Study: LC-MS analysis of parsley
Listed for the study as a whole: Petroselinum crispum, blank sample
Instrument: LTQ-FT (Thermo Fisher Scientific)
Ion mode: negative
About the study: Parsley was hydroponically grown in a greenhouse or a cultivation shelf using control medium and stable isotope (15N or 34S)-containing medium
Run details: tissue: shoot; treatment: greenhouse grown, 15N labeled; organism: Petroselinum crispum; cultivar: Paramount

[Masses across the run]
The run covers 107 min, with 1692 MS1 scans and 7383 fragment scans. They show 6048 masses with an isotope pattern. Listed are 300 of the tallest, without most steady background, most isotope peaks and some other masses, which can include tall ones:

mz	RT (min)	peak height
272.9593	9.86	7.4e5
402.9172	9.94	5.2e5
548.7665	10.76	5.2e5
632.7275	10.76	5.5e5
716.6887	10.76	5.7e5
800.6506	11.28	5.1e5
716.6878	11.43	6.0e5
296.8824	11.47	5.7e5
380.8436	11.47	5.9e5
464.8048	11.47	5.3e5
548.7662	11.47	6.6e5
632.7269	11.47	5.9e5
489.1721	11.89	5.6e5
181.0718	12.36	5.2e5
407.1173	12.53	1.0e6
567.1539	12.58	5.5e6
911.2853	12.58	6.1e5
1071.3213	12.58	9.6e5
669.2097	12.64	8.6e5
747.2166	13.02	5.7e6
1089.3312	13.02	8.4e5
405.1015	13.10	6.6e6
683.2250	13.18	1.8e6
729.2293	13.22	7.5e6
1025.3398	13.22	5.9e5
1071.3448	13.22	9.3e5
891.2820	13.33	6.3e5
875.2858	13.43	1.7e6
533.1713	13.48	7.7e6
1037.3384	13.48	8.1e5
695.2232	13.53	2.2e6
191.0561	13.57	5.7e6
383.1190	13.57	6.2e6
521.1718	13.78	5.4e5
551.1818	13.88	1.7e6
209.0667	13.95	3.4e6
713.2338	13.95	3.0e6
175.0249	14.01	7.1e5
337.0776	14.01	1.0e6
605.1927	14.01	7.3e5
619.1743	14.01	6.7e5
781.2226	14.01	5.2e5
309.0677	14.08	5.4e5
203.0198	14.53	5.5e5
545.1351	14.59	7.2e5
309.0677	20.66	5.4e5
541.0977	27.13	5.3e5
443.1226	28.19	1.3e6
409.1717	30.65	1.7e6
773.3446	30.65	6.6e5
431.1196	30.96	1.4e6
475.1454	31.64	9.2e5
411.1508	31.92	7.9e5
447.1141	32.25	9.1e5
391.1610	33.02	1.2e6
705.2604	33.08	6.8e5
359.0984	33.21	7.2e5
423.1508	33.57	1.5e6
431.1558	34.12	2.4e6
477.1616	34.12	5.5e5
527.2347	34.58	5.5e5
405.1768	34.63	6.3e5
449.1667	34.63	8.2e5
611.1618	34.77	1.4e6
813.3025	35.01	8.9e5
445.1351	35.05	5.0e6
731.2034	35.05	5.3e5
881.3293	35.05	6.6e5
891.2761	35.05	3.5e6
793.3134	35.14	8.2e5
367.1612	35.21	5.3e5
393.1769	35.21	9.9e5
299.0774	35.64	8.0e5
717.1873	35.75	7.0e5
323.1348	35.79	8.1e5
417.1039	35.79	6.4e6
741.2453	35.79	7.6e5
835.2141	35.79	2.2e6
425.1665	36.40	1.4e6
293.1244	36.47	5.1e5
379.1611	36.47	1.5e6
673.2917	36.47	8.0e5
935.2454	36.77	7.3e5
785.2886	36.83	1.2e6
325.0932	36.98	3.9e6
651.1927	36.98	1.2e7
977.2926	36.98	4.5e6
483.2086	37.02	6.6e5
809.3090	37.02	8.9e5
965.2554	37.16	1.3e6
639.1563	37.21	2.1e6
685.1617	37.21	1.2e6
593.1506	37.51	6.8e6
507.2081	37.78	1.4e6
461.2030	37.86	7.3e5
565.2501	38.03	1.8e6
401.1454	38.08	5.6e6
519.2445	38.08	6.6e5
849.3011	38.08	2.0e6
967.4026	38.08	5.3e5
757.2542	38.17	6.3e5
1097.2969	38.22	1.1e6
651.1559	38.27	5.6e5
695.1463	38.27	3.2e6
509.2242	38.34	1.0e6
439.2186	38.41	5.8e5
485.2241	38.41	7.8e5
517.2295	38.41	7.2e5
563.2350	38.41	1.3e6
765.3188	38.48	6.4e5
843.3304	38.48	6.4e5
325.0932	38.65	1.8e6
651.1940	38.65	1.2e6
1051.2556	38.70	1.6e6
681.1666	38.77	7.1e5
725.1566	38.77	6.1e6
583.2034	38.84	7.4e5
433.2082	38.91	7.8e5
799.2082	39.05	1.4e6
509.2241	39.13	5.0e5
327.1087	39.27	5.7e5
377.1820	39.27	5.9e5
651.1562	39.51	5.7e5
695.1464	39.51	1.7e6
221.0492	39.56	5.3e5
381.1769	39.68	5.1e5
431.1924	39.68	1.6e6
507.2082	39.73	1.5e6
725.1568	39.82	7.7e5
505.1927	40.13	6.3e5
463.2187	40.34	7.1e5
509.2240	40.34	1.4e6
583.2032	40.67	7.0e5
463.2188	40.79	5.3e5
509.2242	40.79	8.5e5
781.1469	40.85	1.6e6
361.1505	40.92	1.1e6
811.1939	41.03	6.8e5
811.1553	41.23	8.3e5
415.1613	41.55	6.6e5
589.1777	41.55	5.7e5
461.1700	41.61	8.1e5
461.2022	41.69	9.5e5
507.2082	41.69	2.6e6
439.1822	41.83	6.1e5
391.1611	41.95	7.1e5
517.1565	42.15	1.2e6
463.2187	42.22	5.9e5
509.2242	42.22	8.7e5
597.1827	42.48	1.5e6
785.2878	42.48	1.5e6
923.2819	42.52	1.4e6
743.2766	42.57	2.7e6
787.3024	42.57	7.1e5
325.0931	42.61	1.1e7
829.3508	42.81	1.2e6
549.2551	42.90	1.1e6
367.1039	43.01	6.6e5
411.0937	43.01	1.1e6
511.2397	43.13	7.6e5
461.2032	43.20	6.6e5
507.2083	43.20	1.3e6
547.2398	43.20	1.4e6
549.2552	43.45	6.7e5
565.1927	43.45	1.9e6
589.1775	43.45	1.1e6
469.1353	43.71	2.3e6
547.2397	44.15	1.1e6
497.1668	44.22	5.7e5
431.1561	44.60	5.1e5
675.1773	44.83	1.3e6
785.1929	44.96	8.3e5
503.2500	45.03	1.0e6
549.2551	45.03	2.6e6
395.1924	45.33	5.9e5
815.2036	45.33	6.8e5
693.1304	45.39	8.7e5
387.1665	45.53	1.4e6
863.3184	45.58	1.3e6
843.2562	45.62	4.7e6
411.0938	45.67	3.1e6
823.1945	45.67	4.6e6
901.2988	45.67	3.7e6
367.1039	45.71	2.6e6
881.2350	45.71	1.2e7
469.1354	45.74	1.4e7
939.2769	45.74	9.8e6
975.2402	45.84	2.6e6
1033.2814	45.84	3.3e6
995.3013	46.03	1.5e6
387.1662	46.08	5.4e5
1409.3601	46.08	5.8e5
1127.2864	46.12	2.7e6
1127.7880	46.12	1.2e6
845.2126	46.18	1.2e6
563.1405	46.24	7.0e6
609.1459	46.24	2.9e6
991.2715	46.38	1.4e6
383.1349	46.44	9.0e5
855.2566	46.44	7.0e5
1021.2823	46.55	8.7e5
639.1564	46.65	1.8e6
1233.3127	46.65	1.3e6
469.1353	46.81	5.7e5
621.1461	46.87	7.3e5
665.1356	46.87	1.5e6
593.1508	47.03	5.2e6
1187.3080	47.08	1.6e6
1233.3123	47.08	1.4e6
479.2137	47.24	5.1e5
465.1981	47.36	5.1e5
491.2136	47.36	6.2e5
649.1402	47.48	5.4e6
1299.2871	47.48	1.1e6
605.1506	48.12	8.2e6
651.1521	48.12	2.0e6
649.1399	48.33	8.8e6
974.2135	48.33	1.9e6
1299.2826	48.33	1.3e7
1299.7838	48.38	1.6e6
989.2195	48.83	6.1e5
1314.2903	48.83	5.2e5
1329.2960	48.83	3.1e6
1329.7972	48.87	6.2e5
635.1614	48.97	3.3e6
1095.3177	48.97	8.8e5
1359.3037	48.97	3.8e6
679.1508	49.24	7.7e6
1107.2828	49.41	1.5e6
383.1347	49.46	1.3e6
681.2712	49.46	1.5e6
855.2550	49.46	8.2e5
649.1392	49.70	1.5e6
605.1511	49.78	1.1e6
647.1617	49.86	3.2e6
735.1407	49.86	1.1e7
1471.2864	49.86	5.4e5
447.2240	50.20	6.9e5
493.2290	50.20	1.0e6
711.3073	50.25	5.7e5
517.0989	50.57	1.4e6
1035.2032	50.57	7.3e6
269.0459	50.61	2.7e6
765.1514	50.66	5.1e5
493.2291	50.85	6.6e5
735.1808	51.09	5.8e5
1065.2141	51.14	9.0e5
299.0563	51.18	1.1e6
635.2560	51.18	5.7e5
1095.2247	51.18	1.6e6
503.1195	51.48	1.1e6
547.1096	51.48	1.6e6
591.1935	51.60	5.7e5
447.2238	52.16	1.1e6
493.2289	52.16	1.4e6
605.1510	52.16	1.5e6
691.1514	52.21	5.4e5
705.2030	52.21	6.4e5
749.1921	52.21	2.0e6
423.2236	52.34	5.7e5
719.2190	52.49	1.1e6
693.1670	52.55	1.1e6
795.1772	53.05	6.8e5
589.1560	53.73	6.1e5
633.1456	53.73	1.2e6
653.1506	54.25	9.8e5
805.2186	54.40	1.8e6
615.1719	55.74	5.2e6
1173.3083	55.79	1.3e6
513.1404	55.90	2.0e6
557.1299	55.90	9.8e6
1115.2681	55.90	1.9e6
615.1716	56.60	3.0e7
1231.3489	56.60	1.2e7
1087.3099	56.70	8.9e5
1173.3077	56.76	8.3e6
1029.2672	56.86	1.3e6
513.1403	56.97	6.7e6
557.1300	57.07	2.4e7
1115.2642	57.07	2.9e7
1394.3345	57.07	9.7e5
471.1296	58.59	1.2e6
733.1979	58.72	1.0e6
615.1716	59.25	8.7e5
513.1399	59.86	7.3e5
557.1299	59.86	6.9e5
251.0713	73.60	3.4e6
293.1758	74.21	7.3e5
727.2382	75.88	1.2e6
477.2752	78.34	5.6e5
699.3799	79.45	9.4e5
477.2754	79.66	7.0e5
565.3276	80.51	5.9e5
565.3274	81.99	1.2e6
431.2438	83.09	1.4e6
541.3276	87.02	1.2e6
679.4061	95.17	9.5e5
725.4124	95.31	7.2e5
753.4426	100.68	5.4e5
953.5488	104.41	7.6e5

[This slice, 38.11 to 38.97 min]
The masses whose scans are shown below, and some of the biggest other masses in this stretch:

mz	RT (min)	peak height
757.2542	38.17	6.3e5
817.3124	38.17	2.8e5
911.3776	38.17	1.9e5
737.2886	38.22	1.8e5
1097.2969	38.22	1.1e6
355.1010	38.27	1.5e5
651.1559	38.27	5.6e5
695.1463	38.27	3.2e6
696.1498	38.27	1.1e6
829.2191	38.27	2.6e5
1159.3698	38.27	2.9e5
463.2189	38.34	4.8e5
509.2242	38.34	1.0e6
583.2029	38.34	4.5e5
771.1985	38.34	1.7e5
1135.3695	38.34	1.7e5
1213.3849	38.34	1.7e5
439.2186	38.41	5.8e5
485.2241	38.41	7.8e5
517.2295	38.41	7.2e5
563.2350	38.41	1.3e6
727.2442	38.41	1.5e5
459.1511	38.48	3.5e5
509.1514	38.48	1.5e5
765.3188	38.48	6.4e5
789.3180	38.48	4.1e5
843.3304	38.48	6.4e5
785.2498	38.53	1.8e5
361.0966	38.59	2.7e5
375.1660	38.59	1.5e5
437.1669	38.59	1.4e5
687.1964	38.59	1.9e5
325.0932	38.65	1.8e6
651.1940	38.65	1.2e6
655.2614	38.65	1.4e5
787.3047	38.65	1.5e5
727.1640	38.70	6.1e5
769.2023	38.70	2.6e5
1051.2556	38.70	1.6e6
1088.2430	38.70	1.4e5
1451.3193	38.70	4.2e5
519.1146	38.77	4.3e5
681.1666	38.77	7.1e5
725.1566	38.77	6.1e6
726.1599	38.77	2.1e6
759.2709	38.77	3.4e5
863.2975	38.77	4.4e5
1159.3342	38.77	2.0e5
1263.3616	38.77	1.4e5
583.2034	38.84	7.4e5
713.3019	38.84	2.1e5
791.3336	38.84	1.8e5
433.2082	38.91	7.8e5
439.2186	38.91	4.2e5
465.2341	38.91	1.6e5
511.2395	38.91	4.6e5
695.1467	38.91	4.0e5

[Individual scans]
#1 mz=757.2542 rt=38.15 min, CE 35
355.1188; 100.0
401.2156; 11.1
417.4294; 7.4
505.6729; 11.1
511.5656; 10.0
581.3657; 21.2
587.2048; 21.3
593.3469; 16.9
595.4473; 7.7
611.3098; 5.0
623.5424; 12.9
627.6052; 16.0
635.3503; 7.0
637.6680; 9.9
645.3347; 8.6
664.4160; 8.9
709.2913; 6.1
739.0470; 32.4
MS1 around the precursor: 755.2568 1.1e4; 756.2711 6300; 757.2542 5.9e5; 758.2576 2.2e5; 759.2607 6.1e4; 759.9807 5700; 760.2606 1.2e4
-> Tentative composition C34H45O19-. Much of the strong signal is not assigned to this ion.

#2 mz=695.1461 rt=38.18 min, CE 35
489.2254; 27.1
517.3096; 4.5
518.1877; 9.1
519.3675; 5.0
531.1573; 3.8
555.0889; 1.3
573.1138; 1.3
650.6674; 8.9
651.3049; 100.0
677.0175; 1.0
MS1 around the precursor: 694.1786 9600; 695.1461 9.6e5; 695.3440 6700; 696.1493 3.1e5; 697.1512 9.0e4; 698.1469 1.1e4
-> Tentative composition C30H31O19-. A better scan would help confirm this. Much of the strong signal is not assigned to this ion.

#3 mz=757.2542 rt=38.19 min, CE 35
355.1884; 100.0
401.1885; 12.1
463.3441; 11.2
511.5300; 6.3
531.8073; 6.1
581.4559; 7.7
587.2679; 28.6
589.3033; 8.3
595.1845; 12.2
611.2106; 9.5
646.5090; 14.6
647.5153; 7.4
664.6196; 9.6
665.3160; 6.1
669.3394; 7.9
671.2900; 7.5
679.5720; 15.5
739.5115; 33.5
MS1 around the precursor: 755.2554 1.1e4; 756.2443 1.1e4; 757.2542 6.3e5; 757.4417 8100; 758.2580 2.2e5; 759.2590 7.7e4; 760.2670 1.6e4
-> Tentative composition C34H45O19-. A better scan would help confirm this.

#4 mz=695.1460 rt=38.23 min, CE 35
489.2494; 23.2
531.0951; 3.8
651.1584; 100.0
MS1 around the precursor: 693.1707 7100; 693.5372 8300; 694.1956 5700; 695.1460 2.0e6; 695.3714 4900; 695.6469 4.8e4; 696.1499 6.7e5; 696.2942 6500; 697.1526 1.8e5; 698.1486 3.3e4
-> Likely formula C30H32O19 ([M-H]-, ion C30H31O19-). Confidence 0.72.
Fragment ions: 651.1584 C29H31O17-

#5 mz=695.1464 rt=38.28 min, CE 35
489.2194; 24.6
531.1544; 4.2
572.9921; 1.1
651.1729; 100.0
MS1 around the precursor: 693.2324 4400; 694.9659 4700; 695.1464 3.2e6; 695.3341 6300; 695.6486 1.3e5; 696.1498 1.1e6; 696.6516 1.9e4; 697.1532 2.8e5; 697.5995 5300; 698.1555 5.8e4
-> Tentative composition C30H31O19-. A better scan would help confirm this. Much of the strong signal is not assigned to this ion.

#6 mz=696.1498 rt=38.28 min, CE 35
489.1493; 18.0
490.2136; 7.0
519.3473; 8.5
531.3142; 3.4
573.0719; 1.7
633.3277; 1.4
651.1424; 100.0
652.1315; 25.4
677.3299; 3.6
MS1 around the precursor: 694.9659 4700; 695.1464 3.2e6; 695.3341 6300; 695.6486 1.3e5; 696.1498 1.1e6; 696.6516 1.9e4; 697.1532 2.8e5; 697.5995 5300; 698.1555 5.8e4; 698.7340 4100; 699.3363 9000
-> Tentative composition C30H31O19-. What was isolated is the M+1 isotope of that ion.

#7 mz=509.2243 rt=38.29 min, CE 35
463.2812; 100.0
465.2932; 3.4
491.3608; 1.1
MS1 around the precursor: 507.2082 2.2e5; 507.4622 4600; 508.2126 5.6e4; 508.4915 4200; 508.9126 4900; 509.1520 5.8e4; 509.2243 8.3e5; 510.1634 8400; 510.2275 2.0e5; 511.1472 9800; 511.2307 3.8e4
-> Tentative composition C22H37O13-. This ion alone may not settle the call. Much of the strong signal is not assigned to this ion.

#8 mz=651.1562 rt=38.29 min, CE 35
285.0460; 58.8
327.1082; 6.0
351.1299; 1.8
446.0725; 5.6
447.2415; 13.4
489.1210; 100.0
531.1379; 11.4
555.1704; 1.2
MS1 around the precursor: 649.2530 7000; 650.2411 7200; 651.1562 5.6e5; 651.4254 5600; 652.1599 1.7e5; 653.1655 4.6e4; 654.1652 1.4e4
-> Elutes with scan 4, which has this ion among its fragments, so it may be a piece broken off in the ion source. Without that clue: Tentative composition C29H31O17-. Confidence 0.68.
Fragment ions: 285.0460 C8H13O11-; 327.1082 C15H19O8-; 489.1210 C27H21O9-; 531.1379 C22H27O15-
Structure candidates for C29H32O17 [M-H]-, most likely first: Luteolin 7-(6'''-acetylallosyl-(1->2)-glucoside), CC(=O)OCC1OC(OC2C(Oc3cc(O)c4c(=O)cc(-c5ccc(O)c(O)c5)oc4c3)OC(CO)C(O)C2O)C(O)C(O)C1O (16%); something else (84%)

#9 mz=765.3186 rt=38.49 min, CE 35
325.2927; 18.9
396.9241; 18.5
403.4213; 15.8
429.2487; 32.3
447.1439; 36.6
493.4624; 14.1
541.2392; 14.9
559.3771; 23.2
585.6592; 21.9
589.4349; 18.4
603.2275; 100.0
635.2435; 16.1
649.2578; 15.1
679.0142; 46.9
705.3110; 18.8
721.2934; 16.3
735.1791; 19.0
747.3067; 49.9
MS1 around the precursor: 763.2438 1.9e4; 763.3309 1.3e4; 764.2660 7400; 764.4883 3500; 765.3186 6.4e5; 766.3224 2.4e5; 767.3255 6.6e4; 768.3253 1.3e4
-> Tentative composition C34H53O19-. A better scan would help confirm this.

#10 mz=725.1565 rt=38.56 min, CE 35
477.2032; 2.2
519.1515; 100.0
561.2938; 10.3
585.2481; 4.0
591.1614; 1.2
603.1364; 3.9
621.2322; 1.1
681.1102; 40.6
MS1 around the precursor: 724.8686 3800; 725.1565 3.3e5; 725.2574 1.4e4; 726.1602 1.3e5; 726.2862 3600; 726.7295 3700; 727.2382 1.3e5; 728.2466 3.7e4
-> Tentative composition C31H33O20-. A better scan would help confirm this. Confidence 0.73.
Fragment ions: 519.1515 C25H27O12-

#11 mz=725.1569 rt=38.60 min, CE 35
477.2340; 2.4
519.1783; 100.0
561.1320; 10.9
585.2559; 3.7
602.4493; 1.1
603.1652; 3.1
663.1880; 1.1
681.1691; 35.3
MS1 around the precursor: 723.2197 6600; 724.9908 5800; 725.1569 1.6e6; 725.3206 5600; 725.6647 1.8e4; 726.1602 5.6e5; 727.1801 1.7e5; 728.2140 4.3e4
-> Tentative composition C31H33O20-. A better scan would help confirm this. Much of the strong signal is not assigned to this ion.

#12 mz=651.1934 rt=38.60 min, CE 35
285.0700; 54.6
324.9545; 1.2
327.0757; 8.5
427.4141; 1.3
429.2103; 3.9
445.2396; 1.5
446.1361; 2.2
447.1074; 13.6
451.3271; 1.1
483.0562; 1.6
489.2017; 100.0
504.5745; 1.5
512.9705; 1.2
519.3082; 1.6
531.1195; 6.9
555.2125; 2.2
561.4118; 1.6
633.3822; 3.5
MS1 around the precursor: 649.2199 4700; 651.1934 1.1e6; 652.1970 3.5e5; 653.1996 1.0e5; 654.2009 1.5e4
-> Tentative composition C30H35O16-. A better scan would help confirm this.

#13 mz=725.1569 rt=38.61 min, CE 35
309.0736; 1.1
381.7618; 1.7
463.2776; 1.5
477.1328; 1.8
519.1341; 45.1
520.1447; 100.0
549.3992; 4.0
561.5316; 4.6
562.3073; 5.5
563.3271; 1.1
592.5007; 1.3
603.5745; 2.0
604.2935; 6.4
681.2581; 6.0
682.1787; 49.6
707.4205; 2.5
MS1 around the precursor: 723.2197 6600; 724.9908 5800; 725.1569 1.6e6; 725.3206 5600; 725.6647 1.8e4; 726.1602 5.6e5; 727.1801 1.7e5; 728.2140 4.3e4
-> Tentative composition C31H33O20-. Confidence 0.68.
Fragment ions: 519.1341 C21H27O15-; 520.1447 C21H28O15-•

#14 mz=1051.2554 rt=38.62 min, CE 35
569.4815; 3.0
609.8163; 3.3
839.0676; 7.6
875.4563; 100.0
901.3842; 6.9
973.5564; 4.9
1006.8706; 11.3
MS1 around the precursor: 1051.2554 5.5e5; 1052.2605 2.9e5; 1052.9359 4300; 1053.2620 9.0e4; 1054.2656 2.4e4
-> Tentative composition C46H51O28-. A better scan would help confirm this. Much of the strong signal is not assigned to this ion.

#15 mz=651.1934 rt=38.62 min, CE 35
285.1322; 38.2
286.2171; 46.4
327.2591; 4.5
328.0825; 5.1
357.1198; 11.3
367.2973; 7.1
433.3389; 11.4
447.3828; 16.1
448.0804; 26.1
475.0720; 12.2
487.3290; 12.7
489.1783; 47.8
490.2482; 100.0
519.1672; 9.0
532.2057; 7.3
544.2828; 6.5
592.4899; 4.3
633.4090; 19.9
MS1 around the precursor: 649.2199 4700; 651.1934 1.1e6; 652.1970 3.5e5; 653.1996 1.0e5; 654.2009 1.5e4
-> Tentative composition C30H35O16-. A better scan would help confirm this. Much of the strong signal is not assigned to this ion.

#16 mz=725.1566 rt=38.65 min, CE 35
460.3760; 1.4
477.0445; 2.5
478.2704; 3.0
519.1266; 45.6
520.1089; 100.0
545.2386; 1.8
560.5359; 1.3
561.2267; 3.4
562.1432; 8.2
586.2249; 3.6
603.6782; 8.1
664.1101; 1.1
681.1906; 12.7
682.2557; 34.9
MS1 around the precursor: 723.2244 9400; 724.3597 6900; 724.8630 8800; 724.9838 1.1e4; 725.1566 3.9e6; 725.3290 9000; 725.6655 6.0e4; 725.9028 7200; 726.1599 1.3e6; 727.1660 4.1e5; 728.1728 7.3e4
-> Tentative composition C31H33O20-. A better scan would help confirm this. Confidence 0.73.
Fragment ions: 520.1089 C20H24O16-•

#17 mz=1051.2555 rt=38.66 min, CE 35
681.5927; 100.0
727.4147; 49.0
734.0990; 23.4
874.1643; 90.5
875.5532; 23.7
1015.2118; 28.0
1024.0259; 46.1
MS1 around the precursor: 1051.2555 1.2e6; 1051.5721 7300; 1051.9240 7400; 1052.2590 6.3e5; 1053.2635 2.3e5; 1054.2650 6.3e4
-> Tentative composition C46H51O28-. A better scan would help confirm this. Much of the strong signal is not assigned to this ion.

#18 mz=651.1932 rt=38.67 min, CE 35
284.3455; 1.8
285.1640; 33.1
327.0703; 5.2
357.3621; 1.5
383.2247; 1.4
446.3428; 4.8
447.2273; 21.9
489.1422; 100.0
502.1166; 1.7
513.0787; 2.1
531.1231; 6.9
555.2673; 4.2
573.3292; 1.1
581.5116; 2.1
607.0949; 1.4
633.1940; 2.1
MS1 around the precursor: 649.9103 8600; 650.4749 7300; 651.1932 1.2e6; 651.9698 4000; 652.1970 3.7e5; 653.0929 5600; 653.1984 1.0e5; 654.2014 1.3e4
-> Tentative composition C30H35O16-. Confidence 0.80.
Fragment ions: 285.1640 C22H21-; 489.1422 C24H25O11-

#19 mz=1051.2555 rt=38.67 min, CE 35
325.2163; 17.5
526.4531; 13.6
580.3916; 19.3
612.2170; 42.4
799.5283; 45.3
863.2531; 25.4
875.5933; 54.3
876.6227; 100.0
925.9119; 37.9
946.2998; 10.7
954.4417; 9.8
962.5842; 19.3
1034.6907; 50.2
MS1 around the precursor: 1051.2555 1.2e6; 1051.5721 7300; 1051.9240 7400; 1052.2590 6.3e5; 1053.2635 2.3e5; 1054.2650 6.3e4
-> Tentative composition C46H51O28-. A better scan would help confirm this. Much of the strong signal is not assigned to this ion.

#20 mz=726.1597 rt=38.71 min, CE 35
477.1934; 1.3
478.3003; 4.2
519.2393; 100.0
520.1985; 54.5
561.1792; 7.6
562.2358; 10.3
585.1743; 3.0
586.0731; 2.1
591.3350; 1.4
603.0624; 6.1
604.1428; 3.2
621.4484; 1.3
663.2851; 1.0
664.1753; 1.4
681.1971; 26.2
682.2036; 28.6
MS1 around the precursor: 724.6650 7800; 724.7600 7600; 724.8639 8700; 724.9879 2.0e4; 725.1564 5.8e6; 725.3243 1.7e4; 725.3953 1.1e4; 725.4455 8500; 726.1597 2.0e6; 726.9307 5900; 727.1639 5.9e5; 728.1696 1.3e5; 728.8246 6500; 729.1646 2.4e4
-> Tentative composition C31H33O20-. What was isolated is the M+1 isotope of that ion.

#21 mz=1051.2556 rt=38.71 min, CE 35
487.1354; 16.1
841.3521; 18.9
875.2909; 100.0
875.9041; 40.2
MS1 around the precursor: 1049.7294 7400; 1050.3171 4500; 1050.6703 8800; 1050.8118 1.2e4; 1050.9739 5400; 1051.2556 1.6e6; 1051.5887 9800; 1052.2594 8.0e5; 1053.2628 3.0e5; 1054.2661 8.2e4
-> Tentative composition C46H51O28-. A better scan would help confirm this.

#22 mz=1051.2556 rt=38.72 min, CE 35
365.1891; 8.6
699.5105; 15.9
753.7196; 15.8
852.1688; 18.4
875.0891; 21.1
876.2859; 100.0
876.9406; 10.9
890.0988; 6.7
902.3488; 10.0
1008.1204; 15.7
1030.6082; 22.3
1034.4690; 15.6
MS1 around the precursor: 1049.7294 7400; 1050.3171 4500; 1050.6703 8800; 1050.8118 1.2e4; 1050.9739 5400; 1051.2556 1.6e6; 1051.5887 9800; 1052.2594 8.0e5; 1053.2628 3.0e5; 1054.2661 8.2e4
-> Tentative composition C46H51O28-. A better scan would help confirm this.

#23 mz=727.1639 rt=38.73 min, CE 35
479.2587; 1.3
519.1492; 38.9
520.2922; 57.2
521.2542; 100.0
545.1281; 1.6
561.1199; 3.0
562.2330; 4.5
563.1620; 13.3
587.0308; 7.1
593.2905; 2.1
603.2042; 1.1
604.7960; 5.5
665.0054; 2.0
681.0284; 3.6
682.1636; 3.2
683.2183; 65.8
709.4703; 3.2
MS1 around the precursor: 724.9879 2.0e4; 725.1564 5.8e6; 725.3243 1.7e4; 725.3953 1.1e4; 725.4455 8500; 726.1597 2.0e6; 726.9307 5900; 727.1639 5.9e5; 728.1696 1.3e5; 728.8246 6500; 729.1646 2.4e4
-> Tentative composition C31H33O20-. What was isolated is the M+2 isotope of that ion.

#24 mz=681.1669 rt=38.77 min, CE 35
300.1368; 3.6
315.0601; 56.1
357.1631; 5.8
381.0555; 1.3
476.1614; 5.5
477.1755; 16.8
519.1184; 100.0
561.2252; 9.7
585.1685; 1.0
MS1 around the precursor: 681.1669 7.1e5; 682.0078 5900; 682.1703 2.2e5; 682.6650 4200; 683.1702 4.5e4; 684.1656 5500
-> Comes out with scan 11, whose fragments include this mass, so it may be a piece broken off in the ion source. Without that clue: Tentative composition C30H33O18-.

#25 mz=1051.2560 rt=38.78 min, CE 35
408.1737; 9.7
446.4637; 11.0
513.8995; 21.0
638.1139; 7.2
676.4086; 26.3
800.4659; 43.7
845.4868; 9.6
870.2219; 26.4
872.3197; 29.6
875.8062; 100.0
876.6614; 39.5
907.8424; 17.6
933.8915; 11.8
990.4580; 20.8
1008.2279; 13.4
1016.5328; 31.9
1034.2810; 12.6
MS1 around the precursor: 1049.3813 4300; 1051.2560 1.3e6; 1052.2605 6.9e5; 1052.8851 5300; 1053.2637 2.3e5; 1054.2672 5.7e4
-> Tentative composition C46H51O28-. A better scan would help confirm this. Much of the strong signal is not assigned to this ion.

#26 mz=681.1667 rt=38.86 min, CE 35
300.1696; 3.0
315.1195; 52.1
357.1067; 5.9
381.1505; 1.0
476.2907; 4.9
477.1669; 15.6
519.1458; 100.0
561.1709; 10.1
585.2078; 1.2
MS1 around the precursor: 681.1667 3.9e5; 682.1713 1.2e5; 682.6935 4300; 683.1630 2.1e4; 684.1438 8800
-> This mass peaks at the same time as that of scan 11, which has this ion among its fragments, so it may be a piece formed before the scan. Without that clue: Tentative composition C30H33O18-. A better scan would help confirm this.

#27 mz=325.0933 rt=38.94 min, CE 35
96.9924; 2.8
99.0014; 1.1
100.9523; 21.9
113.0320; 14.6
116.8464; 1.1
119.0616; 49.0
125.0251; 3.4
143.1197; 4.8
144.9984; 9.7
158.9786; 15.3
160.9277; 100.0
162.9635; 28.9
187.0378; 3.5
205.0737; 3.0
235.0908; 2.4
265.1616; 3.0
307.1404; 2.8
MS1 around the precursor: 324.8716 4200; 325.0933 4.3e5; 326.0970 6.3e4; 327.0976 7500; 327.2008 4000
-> Tentative composition C15H17O8-. A better scan would help confirm this. Much of the strong signal is not assigned to this ion.

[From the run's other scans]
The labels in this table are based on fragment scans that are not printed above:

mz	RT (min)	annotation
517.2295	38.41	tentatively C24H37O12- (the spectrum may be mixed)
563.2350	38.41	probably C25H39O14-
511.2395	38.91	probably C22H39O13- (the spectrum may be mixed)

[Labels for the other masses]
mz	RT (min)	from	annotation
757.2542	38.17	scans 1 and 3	tentatively C34H45O19- (the spectrum may be mixed)
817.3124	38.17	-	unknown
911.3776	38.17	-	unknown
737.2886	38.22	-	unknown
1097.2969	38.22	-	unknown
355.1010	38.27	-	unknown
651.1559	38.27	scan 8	tentatively C29H31O17-
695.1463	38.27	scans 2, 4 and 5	probably C30H32O19 [M-H]-
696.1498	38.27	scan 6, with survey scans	probably an isotope peak of 695.1463
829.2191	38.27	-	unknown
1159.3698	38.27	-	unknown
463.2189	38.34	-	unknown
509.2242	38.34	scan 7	tentatively C22H37O13- (the spectrum may be mixed)
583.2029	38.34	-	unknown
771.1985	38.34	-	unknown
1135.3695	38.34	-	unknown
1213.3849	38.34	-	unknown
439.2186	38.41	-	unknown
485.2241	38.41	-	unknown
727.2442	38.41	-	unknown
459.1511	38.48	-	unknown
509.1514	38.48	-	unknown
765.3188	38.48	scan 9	tentatively C34H53O19-
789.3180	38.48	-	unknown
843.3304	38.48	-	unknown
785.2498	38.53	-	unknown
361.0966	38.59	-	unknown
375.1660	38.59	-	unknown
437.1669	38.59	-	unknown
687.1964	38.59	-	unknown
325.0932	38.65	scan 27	tentatively C15H17O8- (the spectrum may be mixed)
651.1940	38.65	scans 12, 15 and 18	tentatively C30H35O16-
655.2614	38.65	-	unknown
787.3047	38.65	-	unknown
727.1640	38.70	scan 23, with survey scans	probably an isotope peak of 725.1566
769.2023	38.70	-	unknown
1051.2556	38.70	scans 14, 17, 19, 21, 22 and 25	tentatively C46H51O28- (the spectrum may be mixed)
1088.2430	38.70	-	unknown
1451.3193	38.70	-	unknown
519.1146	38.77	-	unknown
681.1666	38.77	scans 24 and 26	tentatively C30H33O18-
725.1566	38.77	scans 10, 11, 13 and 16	tentatively C31H33O20-
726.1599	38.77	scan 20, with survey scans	probably an isotope peak of 725.1566
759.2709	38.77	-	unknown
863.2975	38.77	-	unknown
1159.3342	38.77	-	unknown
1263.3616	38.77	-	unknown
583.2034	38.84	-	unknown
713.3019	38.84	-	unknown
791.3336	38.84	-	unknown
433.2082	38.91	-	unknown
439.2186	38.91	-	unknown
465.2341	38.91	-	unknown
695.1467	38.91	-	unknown